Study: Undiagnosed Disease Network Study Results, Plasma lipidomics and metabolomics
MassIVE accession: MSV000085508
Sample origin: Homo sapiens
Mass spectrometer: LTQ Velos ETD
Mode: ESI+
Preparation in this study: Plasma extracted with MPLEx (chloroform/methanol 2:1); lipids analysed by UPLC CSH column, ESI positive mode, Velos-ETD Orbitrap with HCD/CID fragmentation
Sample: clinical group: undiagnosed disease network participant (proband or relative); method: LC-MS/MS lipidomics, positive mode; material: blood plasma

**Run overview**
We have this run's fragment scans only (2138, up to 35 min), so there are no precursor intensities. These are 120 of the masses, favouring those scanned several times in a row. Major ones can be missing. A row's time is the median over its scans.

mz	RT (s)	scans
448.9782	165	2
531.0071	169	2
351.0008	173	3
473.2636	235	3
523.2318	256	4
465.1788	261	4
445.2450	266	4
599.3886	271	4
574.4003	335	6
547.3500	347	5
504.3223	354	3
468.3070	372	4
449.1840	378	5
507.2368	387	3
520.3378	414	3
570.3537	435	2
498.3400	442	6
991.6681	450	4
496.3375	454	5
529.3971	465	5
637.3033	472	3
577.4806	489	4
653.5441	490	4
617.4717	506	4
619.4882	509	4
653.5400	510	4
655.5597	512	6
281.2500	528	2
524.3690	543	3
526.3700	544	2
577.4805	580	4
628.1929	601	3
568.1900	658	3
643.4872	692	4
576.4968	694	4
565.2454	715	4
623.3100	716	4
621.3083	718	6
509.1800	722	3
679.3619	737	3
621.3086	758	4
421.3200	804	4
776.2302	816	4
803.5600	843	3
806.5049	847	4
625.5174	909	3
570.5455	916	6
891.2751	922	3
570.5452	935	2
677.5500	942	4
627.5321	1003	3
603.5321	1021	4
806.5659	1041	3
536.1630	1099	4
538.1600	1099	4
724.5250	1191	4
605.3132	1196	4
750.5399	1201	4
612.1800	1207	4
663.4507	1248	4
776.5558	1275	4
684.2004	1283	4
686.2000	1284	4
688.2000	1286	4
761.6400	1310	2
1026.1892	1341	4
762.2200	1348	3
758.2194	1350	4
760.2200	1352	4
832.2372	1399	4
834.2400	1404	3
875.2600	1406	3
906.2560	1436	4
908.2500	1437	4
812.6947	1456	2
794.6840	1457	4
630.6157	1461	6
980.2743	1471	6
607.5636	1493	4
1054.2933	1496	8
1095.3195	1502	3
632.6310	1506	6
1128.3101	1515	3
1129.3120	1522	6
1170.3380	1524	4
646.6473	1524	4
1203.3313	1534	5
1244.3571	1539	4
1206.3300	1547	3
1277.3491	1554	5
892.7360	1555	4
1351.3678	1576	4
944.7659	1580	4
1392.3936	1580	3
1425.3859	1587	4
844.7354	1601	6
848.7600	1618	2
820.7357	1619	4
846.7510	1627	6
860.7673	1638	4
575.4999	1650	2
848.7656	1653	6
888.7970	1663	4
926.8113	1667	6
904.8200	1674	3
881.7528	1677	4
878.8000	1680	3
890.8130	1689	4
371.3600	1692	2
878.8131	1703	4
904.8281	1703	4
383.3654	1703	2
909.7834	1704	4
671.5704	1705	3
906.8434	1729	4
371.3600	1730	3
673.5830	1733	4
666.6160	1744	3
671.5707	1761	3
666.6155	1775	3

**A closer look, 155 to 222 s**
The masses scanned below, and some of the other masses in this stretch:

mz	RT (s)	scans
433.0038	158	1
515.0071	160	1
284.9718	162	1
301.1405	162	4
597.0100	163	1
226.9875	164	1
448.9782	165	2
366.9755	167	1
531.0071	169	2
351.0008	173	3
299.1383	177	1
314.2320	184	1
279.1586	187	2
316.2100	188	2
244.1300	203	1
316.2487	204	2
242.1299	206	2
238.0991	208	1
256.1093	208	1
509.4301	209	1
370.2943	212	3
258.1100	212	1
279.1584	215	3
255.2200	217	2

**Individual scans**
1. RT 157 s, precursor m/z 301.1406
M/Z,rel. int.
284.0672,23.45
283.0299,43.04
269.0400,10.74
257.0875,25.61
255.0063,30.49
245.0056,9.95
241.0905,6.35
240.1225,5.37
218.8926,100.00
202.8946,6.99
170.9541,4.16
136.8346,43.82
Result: Tentative composition C16H22NaO4+. This ion alone may not settle the call. Some main peaks are unassigned, so the spectrum may be mixed.

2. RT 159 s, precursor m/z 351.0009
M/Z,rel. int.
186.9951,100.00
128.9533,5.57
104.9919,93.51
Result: Likely salt cluster ion: C8H12O8Na5+. Confidence 0.97.

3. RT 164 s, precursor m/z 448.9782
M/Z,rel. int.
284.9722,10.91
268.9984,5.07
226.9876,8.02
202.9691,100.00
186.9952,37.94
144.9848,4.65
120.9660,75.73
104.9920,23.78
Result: Likely inorganic or metal-containing ion. Confidence 0.80.

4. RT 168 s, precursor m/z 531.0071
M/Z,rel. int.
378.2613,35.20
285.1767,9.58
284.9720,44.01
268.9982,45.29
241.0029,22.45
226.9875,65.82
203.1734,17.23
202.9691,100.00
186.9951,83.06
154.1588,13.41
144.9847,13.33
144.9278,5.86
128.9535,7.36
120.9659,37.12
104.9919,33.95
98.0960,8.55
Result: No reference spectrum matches. Formula: undetermined. By mass alone: 154.1588 C10H20N+, 98.0960 C6H12N+.

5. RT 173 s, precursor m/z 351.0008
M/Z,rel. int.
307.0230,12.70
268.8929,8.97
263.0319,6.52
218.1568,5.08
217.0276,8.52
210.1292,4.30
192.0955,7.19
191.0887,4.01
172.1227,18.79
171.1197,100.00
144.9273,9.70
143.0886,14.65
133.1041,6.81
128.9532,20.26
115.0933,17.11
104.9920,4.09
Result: Likely salt cluster ion: C8H12O8Na5+. A better scan would help confirm this. Confidence 0.95.

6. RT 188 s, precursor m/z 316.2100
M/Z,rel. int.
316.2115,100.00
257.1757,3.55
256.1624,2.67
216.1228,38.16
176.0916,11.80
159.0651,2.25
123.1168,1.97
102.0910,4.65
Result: Likely formula C16H29NO5 ([M+H]+, ion C16H30NO5+). Confidence 0.77.
Peak formulas, by exact mass: 316.2115: precursor; 216.1228: C10H18NO4+; 176.0916: C7H14NO4+; 159.0651: C7H11O4+; 123.1168: C9H15+; 102.0910: C5H12NO+
Candidates for C16H29NO5 [M+H]+, with the chance of each: COC(=O)CCC(=O)OCCN1C(C)(C)CC(O)CC1(C)C (0.37); C=C(CC(=O)OC)OOCCN1C(C)(C)CC(O)CC1(C)C (0.17); other (0.46)

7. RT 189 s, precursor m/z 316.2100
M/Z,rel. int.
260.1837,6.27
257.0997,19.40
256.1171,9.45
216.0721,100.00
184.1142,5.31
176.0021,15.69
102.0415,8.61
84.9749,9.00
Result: Tentative composition C16H30NO5+. A better scan would help confirm this. Some main peaks are unassigned, so the spectrum may be mixed.

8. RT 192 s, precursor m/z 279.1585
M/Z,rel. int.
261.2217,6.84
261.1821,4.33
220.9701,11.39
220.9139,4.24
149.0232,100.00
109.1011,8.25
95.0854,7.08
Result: Likely formula C16H22O4 ([M+H]+, ion C16H23O4+). Confidence 0.93. Class: Benzene and substituted derivatives.
Peak formulas, by exact mass: 149.0232: C8H5O3+; 109.1011: C8H13+; 95.0854: C7H11+

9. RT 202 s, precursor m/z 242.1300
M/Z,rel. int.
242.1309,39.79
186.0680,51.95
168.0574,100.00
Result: Likely threo-Dihydrobupropion, CC(NC(C)(C)C)C(O)c1cccc(Cl)c1 (C13H20ClNO, [M+H]+). Confidence 0.74. Class: Benzene and substituted derivatives.
Peak formulas, by exact mass: 242.1309: precursor; 186.0680: C9H13ClNO+ (*NC(C)C(O)c1cccc(Cl)c1); 168.0574: C9H11ClN+ (C4H10O lost)
Candidates for C13H20ClNO [M+H]+, with the chance of each: threo-Dihydrobupropion, CC(NC(C)(C)C)C(O)c1cccc(Cl)c1 (0.74); 2-[tert-butyl(methyl)amino]-1-(2-chlorophenyl)ethanol, CN(CC(O)c1ccccc1Cl)C(C)(C)C (in silico) (0.03); other (0.23)

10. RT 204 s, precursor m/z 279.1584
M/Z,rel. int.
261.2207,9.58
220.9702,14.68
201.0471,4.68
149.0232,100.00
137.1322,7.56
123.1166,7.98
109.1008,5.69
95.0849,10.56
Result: Likely formula C16H22O4 ([M+H]+, ion C16H23O4+). Confidence 0.92. Class: Benzene and substituted derivatives.
Peak formulas, by exact mass: 149.0232: C8H5O3+; 137.1322: C10H17+; 123.1166: C9H15+; 109.1008: C8H13+; 95.0849: C7H11+

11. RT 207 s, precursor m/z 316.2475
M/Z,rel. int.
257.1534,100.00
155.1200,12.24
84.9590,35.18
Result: Tentative composition C17H34NO4+. Some main peaks are unassigned, so the spectrum may be mixed.

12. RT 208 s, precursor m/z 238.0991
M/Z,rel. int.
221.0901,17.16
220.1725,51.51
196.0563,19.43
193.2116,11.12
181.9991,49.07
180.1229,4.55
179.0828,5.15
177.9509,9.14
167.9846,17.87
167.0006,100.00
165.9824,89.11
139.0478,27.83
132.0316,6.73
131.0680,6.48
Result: Tentative composition C13H17ClNO+. This ion alone may not settle the call. Some main peaks are unassigned, so the spectrum may be mixed.

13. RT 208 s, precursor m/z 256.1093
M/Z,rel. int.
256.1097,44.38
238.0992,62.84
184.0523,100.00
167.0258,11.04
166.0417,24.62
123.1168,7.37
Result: Tentatively Radafaxine, CC1NC(C)(C)COC1(O)c1cccc(Cl)c1 (C13H18ClNO2, [M+H]+). Confidence 0.58.
Peak formulas, by exact mass: 256.1097: precursor; 238.0992: C13H17ClNO+ (H2O lost); 184.0523: C9H11ClNO+ (C4H8O lost); 167.0258: C9H8ClO+ (C4H11NO lost); 166.0417: C9H9ClN+ (C4H10O2 lost); 123.1168: C9H15+
Candidates for C13H18ClNO2 [M+H]+, with the chance of each: Radafaxine, CC1NC(C)(C)COC1(O)c1cccc(Cl)c1 (0.58); hydroxybupropion, CC(NC(C)(C)CO)C(=O)c1cccc(Cl)c1 (0.28); other (0.14)

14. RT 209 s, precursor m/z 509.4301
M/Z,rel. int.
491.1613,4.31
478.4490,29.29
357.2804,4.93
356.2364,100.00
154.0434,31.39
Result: Tentative composition C30H57N2O4+. A better scan would help confirm this. Some main peaks are unassigned, so the spectrum may be mixed.

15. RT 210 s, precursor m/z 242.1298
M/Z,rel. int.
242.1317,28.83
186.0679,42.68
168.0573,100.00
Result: Likely threo-Dihydrobupropion, CC(NC(C)(C)C)C(O)c1cccc(Cl)c1 (C13H20ClNO, [M+H]+). Confidence 0.78.
Peak formulas, by exact mass: 242.1317: precursor; 186.0679: C9H13ClNO+ (*NC(C)C(O)c1cccc(Cl)c1); 168.0573: C9H11ClN+ (C4H10O lost)
Candidates for C13H20ClNO [M+H]+, with the chance of each: threo-Dihydrobupropion, CC(NC(C)(C)C)C(O)c1cccc(Cl)c1 (0.78); other (0.22)

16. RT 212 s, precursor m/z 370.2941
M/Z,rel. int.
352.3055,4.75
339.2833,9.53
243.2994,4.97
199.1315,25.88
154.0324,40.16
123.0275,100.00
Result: Tentative composition C21H40NO4+. A better scan would help confirm this. Some main peaks are unassigned, so the spectrum may be mixed.

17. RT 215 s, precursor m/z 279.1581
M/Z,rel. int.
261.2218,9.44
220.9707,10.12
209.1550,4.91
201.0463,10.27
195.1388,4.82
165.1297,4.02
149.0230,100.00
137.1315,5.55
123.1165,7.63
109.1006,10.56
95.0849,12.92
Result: Likely formula C16H22O4 ([M+H]+, ion C16H23O4+). Confidence 0.95. Class: Benzene and substituted derivatives.
Peak formulas, by exact mass: 149.0230: C8H5O3+; 137.1315: C10H17+; 123.1165: C9H15+; 109.1006: C8H13+; 95.0849: C7H11+

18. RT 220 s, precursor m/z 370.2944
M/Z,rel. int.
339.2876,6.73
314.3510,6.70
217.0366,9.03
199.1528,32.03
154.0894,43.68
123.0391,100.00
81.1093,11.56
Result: Tentative composition C21H40NO4+. A better scan would help confirm this. Some main peaks are unassigned, so the spectrum may be mixed.

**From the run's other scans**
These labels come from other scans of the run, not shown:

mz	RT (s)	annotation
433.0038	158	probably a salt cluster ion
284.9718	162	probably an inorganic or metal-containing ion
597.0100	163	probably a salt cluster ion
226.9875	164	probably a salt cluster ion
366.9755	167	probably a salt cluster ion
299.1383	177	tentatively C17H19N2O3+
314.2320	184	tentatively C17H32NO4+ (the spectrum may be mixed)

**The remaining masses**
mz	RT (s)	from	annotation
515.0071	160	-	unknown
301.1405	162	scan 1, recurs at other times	tentatively C16H22NaO4+ (the spectrum may be mixed) (perhaps background, or a peak's tail)
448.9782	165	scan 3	probably an inorganic or metal-containing ion
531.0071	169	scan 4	unknown
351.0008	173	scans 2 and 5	probably a salt cluster ion
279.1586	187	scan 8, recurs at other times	probably C16H22O4 [M+H]+ (perhaps background, or a peak's tail)
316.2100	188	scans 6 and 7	probably C16H29NO5 [M+H]+
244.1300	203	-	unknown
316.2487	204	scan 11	tentatively C17H34NO4+ (the spectrum may be mixed)
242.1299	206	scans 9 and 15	likely threo-Dihydrobupropion, C13H20ClNO [M+H]+
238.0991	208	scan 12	tentatively C13H17ClNO+ (the spectrum may be mixed)
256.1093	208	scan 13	tentatively Radafaxine, C13H18ClNO2 [M+H]+
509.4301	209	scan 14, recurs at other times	tentatively C30H57N2O4+ (the spectrum may be mixed) (perhaps background, or a peak's tail)
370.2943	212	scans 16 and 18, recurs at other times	tentatively C21H40NO4+ (the spectrum may be mixed) (perhaps background, or a peak's tail)
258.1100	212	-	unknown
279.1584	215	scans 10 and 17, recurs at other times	probably C16H22O4 [M+H]+ (perhaps background, or a peak's tail)
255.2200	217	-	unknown